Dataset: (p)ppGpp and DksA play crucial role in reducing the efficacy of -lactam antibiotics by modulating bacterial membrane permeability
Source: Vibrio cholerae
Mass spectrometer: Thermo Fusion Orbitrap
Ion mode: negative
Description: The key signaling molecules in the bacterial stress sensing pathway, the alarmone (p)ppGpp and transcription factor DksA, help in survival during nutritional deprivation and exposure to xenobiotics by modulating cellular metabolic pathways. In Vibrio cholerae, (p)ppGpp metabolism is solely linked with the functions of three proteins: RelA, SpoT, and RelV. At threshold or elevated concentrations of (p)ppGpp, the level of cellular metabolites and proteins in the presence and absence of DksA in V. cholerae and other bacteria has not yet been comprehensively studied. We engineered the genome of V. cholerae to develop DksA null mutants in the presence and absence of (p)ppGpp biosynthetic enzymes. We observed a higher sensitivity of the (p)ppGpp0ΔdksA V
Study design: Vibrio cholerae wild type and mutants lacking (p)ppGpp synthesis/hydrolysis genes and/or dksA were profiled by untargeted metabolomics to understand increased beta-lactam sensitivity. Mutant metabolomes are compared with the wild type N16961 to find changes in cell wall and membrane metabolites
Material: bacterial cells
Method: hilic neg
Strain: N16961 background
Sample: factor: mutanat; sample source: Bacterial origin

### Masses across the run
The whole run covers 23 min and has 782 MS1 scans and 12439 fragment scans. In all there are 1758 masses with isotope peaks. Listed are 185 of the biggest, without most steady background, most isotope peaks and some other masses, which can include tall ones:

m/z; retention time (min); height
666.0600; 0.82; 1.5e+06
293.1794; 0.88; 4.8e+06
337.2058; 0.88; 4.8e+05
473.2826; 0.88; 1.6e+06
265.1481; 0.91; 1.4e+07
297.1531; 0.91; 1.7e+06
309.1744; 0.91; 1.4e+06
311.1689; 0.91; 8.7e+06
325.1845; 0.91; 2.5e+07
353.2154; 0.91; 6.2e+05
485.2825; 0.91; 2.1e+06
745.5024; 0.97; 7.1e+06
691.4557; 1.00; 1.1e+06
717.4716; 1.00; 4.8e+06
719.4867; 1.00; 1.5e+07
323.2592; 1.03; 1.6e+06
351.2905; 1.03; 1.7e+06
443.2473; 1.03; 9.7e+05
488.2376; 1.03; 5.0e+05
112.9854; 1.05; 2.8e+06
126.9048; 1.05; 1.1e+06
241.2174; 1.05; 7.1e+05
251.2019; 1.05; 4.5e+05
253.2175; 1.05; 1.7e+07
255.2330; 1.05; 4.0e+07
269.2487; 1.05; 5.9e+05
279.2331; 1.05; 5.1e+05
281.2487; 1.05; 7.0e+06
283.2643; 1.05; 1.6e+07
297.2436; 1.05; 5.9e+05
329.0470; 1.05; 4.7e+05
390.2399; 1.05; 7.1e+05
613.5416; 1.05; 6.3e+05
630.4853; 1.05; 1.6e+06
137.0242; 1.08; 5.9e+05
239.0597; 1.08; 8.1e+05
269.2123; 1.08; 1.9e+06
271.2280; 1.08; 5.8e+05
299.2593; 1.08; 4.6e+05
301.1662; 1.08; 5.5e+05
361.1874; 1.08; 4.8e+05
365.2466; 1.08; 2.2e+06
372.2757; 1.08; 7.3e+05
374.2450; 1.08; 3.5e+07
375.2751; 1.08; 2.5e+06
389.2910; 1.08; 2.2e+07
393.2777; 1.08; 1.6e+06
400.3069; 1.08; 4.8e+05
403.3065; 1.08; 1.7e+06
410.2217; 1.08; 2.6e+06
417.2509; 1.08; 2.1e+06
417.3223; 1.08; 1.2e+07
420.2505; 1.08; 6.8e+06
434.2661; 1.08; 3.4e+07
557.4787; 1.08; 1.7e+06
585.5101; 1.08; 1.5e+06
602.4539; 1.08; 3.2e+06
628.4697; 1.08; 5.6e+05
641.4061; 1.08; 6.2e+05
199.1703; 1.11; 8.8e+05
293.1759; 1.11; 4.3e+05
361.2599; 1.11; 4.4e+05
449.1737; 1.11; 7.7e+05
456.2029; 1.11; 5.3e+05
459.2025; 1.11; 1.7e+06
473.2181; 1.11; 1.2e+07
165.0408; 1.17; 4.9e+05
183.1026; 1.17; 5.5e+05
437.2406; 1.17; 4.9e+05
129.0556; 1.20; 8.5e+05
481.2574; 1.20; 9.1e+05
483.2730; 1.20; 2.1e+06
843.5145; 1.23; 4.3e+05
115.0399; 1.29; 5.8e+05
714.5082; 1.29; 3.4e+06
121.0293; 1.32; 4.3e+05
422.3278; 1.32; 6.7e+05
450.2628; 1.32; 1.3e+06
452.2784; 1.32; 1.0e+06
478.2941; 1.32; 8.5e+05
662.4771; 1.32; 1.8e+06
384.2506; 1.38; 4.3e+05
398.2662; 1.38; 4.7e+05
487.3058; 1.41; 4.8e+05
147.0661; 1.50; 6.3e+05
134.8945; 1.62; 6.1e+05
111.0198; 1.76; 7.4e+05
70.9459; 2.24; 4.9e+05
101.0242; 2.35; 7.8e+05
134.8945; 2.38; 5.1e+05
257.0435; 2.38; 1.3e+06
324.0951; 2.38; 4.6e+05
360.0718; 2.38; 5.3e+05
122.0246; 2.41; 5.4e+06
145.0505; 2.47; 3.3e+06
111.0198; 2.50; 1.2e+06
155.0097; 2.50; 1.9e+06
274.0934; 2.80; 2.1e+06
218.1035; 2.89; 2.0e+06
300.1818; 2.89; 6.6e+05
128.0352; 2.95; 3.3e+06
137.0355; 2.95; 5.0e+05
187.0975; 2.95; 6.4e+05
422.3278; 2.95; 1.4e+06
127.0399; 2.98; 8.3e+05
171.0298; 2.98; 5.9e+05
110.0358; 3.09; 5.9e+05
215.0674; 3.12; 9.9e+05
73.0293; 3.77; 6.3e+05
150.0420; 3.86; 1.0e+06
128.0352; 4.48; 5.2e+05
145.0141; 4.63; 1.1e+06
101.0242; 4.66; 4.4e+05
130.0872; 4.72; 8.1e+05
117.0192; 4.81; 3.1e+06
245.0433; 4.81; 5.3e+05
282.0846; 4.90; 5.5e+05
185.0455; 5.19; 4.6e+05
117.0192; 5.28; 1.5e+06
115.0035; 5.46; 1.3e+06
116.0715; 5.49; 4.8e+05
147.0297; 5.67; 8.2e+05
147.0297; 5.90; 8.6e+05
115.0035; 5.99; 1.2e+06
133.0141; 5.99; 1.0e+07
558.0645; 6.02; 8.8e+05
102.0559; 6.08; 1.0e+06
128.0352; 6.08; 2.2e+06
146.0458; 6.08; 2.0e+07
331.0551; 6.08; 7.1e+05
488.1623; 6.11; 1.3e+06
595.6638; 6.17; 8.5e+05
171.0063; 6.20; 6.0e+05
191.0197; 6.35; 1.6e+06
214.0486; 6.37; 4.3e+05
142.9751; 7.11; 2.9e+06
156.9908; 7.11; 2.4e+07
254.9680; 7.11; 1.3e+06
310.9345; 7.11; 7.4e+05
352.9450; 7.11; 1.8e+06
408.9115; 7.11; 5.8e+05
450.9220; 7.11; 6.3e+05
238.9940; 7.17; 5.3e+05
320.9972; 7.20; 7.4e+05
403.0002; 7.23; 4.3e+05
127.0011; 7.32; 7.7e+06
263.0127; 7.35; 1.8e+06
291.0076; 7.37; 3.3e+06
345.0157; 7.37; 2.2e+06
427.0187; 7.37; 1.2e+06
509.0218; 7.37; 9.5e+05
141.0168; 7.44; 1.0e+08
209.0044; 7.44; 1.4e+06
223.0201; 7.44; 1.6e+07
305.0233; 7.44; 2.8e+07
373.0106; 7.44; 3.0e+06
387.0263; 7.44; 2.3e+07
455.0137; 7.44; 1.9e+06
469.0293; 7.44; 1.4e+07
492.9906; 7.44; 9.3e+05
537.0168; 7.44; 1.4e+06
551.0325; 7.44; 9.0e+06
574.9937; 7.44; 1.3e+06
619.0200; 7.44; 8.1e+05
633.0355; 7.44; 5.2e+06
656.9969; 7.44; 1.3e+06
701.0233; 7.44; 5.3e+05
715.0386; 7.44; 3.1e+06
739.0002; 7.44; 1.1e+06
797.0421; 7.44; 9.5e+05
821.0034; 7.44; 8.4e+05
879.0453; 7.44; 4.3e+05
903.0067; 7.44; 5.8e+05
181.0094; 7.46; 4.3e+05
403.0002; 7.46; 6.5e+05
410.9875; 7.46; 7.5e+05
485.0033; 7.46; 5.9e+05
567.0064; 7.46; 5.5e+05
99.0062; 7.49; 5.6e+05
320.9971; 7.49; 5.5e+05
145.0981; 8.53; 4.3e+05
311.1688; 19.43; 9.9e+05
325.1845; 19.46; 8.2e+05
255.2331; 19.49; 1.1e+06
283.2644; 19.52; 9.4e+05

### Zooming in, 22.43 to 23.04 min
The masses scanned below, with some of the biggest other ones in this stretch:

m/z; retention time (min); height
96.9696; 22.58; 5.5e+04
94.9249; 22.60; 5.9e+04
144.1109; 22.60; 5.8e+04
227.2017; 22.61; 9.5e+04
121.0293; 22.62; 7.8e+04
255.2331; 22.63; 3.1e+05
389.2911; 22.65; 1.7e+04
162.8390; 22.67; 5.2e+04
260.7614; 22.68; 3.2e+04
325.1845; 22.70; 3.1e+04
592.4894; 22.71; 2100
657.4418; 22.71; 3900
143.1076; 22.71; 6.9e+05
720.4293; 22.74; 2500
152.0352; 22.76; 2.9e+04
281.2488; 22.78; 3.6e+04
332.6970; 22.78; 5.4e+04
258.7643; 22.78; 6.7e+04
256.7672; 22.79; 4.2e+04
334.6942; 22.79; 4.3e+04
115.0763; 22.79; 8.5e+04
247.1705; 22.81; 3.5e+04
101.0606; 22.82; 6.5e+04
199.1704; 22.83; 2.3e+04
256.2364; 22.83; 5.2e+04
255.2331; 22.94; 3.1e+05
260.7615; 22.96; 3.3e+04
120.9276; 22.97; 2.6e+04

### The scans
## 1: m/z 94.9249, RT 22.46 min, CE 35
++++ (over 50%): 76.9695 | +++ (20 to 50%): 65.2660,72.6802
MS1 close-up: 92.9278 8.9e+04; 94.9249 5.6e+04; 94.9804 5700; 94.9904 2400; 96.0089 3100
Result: Reads as inorganic or metal-containing ion. A better scan would help confirm this.

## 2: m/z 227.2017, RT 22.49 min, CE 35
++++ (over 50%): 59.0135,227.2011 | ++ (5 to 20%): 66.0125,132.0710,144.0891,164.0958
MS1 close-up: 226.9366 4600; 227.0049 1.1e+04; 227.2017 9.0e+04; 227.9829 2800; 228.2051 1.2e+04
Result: C14H27O2-; most likely C14H28O2 as [M-H]-. No structure assigned.
Chance of each structure for C14H28O2 [M-H]-:
  Dodecyl acetate, CCCCCCCCCCCCOC(C)=O: 0.25
  dodecan-6-yl acetate, CCCCCCC(CCCCC)OC(C)=O: 0.03
  none of these: 0.72
Peak assignments:
  227.2011 = C14H27O2- precursor
  59.0135 = C2H3O2- loss of C12H24

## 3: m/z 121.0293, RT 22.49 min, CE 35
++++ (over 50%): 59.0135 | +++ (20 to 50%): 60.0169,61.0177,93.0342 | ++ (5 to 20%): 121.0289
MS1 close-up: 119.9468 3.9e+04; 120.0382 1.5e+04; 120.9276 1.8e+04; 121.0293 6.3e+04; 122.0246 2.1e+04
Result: C7H5O2-; most likely C7H6O2 as [M-H]-. No structure assigned.

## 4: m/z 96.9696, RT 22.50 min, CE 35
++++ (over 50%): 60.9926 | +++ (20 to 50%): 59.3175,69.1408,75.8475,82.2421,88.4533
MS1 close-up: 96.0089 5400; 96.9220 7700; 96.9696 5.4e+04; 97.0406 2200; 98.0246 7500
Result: Best ion formula, uncertain: CH2ClO3-. A better scan would help confirm this. Much of the strong signal is not assigned to this ion.

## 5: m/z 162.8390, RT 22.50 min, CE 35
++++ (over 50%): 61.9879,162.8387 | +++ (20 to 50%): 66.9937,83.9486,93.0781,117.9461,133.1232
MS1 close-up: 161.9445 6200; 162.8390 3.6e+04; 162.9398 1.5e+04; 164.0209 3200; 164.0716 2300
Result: Reads as inorganic or metal-containing ion. A better scan would help confirm this.

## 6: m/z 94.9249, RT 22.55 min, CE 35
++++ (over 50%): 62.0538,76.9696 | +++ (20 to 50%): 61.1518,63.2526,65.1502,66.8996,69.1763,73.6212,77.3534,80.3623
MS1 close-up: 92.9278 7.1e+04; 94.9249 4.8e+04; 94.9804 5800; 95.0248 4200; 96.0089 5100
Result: Reads as inorganic or metal-containing ion. A better scan would help confirm this.

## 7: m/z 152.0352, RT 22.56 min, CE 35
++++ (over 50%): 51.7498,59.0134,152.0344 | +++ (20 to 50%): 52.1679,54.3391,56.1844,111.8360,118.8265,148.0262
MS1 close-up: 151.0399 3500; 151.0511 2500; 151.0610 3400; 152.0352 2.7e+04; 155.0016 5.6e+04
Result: The ion is C7H6NO3-. A better scan would help confirm this. Much of the strong signal is not assigned to this ion.

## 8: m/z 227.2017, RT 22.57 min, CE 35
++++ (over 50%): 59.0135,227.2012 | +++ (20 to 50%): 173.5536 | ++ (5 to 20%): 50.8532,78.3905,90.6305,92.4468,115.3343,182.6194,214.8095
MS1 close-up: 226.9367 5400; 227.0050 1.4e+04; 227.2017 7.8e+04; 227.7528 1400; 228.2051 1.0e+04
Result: The ion is C14H27O2-. A better scan would help confirm this.

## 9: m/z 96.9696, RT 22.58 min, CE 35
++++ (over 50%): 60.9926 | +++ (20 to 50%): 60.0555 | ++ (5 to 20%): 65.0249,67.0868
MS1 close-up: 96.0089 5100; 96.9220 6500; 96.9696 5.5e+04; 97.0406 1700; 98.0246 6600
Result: Best ion formula, uncertain: CH2ClO3-. A better scan would help confirm this.
Chance of each structure:
  Carbonic acid, O=C(O)O as [M+Cl]-: 0.20
  chloromethanetriol, OC(O)(O)Cl as [M-H]-: 0.09
  none of these: 0.71
Peak assignments:
  60.9926 = CHO3- loss of HCl

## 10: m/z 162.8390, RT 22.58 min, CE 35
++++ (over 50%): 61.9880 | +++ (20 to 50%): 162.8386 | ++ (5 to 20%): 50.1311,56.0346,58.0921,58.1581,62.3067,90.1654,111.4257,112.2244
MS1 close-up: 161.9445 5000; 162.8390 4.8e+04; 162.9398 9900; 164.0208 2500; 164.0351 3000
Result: Reads as inorganic or metal-containing ion. A better scan would help confirm this.

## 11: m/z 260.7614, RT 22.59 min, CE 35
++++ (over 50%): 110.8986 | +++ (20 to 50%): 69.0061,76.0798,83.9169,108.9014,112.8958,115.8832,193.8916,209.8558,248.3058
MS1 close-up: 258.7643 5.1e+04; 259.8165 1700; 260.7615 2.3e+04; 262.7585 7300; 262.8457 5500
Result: Reads as inorganic or metal-containing ion.

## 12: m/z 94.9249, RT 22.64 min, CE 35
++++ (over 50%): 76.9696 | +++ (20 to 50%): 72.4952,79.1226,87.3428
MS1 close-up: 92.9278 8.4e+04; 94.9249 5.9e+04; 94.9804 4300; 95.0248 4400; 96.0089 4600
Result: Reads as inorganic or metal-containing ion. A better scan would help confirm this.

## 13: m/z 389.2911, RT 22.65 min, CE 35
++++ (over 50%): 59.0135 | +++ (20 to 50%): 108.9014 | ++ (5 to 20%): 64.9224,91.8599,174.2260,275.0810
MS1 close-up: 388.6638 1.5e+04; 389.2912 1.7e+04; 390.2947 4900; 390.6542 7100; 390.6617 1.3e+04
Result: Best ion formula, uncertain: C21H41O6-.
Peak assignments:
  59.0135 = C2H3O2-

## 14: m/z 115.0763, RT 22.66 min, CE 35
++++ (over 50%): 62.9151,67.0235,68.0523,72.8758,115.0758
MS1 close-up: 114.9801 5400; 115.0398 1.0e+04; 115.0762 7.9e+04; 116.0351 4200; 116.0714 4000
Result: Best ion formula, uncertain: C6H11O2-. A better scan would help confirm this. Much of the strong signal is not assigned to this ion.

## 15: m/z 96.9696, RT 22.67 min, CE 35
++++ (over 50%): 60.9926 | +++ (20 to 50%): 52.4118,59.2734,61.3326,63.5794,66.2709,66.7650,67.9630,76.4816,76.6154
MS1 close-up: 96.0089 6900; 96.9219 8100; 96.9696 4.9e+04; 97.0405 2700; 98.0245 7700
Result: Best ion formula, uncertain: CH2ClO3-. A better scan would help confirm this. Much of the strong signal is not assigned to this ion.

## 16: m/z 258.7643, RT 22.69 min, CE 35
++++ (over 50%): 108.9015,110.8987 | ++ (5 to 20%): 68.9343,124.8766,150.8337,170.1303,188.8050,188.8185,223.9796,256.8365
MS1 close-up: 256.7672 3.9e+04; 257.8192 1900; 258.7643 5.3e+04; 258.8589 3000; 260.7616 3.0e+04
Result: Reads as inorganic or metal-containing ion.

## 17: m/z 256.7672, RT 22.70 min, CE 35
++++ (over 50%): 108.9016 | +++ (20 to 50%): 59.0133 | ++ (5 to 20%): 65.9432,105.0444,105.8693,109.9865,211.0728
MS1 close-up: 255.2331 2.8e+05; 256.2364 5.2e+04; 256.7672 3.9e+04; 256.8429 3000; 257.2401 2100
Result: Reads as inorganic or metal-containing ion. The spectrum may be mixed.

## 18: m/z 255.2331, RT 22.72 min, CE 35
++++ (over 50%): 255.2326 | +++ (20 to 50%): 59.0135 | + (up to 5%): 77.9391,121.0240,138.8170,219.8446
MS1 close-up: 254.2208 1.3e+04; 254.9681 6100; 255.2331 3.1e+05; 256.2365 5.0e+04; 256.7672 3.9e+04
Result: C16H31O2-; most likely C16H32O2 as [M-H]-. No structure assigned.
Peak assignments:
  255.2326 = C16H31O2- precursor
  59.0135 = C2H3O2- loss of C14H28

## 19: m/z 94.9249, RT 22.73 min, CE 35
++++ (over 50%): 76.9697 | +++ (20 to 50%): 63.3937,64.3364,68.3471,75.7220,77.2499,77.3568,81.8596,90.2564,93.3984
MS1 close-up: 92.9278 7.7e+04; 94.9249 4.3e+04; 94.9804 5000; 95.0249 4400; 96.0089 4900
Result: Reads as inorganic or metal-containing ion. A better scan would help confirm this.

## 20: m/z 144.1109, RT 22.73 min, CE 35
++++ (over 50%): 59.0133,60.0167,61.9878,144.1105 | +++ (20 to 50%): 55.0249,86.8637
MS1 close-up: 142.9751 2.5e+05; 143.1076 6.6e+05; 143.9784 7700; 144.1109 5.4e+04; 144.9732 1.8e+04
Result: The ion is C8H15O2-. The selected precursor is its M+1 isotope peak.

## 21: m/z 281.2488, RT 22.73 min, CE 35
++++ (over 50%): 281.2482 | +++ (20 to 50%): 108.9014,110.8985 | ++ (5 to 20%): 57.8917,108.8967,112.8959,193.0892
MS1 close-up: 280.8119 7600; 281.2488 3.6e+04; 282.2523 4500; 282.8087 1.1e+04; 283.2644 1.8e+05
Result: Best ion formula, uncertain: C18H33O2-. Much of the strong signal is not assigned to this ion.

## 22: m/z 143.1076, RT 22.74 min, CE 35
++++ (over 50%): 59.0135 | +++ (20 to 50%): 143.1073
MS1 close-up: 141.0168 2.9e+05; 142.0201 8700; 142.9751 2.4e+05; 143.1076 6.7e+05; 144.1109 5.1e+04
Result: C8H15O2-; most likely C8H16O2 as [M-H]-. No structure assigned.
Chance of each structure for C8H16O2 [M-H]-:
  Hexyl acetate, CCCCCCOC(C)=O: 0.25
  none of these: 0.75
Peak assignments:
  143.1073 = C8H15O2- precursor
  59.0135 = C2H3O2- loss of C6H12

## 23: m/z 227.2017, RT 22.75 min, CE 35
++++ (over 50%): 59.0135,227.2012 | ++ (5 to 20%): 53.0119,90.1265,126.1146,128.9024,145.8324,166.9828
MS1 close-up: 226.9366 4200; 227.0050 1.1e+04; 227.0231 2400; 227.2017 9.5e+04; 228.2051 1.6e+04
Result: C14H27O2-; most likely C14H28O2 as [M-H]-. No structure assigned.

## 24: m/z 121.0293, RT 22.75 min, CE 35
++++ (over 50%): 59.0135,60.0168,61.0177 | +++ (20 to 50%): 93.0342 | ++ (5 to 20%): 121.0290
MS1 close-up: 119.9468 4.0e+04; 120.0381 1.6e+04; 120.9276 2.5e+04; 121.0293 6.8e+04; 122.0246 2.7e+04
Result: C7H5O2-; most likely C7H6O2 as [M-H]-. No structure assigned.

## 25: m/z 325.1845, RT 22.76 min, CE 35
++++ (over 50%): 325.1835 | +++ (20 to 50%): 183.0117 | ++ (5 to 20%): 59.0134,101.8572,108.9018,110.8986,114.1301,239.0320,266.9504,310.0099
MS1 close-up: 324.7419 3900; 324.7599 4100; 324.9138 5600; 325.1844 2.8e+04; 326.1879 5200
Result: Best ion formula, uncertain: C18H29O3S-. A better scan would help confirm this.

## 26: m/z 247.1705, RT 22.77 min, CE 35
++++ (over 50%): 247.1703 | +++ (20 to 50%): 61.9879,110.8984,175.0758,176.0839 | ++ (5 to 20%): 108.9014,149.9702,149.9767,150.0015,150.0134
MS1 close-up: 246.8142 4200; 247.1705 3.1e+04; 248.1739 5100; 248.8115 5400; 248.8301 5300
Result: Best ion formula, uncertain: C16H23O2-.

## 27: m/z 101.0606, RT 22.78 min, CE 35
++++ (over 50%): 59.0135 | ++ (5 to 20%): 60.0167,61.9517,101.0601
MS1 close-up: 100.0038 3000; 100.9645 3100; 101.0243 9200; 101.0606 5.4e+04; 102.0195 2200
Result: Best ion formula, uncertain: C5H9O2-.
Peak assignments:
  101.0601 = C5H9O2- precursor
  59.0135 = C2H3O2- loss of C3H6

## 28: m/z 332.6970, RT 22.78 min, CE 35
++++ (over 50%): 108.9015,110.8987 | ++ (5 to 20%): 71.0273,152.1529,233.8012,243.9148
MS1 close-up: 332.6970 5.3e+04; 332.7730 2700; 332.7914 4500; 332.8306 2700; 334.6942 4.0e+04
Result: Reads as inorganic or metal-containing ion. A better scan would help confirm this.

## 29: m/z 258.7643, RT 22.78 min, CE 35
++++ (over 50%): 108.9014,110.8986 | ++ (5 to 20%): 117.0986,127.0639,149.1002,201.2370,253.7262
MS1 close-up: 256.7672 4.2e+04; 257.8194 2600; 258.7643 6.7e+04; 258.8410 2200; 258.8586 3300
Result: Reads as inorganic or metal-containing ion. A better scan would help confirm this.

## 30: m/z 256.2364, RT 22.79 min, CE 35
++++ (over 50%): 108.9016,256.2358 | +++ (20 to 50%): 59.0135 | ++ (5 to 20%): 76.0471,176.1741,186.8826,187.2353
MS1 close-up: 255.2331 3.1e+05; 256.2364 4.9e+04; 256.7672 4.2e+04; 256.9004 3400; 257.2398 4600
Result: The ion is C16H31O2-. The selected precursor is its M+1 isotope peak. The spectrum may be mixed.

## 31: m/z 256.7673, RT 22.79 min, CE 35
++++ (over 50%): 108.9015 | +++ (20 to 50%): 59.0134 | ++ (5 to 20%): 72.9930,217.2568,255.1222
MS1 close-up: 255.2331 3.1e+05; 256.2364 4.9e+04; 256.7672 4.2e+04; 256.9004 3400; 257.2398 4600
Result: No confident match or formula. The spectrum may be mixed.

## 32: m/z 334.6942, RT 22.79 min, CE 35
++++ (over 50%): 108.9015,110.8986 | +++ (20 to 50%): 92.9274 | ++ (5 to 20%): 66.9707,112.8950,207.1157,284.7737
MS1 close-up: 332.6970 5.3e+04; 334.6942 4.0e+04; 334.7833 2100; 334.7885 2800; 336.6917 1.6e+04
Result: Reads as inorganic or metal-containing ion.

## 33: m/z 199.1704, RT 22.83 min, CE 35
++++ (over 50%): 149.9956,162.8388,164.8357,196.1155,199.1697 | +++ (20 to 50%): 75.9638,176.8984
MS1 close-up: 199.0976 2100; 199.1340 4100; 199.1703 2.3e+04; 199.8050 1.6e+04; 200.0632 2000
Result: Best ion formula, uncertain: C12H23O2-. Much of the strong signal is not assigned to this ion.

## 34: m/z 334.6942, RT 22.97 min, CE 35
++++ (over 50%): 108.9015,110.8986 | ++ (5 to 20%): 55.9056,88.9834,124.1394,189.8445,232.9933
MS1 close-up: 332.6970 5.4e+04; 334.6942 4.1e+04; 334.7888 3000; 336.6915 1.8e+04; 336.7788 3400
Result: Reads as inorganic or metal-containing ion. A better scan would help confirm this.

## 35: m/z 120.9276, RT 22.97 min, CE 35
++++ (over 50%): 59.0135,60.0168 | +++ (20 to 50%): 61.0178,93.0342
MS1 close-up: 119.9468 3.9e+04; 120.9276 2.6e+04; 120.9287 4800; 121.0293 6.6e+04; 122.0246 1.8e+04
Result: Not annotated. The spectrum may be mixed.

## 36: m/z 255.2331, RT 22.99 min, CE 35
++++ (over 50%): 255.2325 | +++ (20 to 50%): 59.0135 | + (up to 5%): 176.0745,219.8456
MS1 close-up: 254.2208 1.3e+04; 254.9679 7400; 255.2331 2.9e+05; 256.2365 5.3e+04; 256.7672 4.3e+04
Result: C16H31O2-; most likely C16H32O2 as [M-H]-. No structure assigned.
Chance of each structure for C16H32O2 [M-H]-:
  tetradecan-2-yl acetate, CCCCCCCCCCCCC(C)OC(C)=O: 0.09
  tetradecan-6-yl acetate, CCCCCCCCC(CCCCC)OC(C)=O: 0.07
  tetradecan-7-yl acetate, CCCCCCCC(CCCCCC)OC(C)=O: 0.06
  none of these: 0.78
Peak assignments:
  255.2325 = C16H31O2- precursor
  59.0135 = C2H3O2- loss of C14H28

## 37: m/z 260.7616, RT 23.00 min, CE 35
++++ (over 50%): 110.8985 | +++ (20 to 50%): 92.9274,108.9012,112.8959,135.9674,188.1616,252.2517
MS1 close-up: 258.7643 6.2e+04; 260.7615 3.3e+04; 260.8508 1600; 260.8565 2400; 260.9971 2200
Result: Reads as inorganic or metal-containing ion.

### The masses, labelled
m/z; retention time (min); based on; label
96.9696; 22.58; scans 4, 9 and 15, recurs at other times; tentatively CH2ClO3- (the spectrum may be mixed) (perhaps background, or a peak's tail)
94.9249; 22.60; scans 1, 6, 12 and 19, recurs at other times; probably an inorganic or metal-containing ion (perhaps background, or a peak's tail)
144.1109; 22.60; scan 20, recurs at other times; perhaps an isotope peak of C8H15O2- (perhaps background, or a peak's tail)
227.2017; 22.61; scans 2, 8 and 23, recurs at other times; probably C14H28O2 [M-H]- (perhaps background, or a peak's tail)
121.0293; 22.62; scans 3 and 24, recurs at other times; probably C7H6O2 [M-H]- (perhaps background, or a peak's tail)
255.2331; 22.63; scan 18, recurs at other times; probably C16H32O2 [M-H]- (perhaps background, or a peak's tail)
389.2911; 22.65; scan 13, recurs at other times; tentatively C21H41O6- (perhaps background, or a peak's tail)
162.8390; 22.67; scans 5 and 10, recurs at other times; probably an inorganic or metal-containing ion (perhaps background, or a peak's tail)
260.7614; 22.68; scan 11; probably an inorganic or metal-containing ion
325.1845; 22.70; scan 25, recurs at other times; tentatively C18H29O3S- (perhaps background, or a peak's tail)
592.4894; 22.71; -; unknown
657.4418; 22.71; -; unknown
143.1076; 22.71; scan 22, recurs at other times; probably C8H16O2 [M-H]- (perhaps background, or a peak's tail)
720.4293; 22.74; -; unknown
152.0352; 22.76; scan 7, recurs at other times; probably C7H6NO3- (the spectrum may be mixed) (perhaps background, or a peak's tail)
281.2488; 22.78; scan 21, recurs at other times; tentatively C18H33O2- (the spectrum may be mixed) (perhaps background, or a peak's tail)
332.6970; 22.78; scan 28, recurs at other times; probably an inorganic or metal-containing ion (perhaps background, or a peak's tail)
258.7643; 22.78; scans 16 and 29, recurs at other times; probably an inorganic or metal-containing ion (perhaps background, or a peak's tail)
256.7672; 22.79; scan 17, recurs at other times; probably an inorganic or metal-containing ion (perhaps background, or a peak's tail)
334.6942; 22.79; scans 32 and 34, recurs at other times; probably an inorganic or metal-containing ion (perhaps background, or a peak's tail)
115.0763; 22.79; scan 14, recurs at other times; tentatively C6H11O2- (the spectrum may be mixed) (perhaps background, or a peak's tail)
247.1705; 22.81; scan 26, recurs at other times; tentatively C16H23O2- (perhaps background, or a peak's tail)
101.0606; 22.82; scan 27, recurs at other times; tentatively C5H9O2- (perhaps background, or a peak's tail)
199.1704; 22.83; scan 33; tentatively C12H23O2- (the spectrum may be mixed)
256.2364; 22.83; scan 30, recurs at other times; perhaps an isotope peak of C16H31O2- (perhaps background, or a peak's tail)
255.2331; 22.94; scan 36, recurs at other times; probably C16H32O2 [M-H]- (perhaps background, or a peak's tail)
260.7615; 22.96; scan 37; probably an inorganic or metal-containing ion
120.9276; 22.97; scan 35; unknown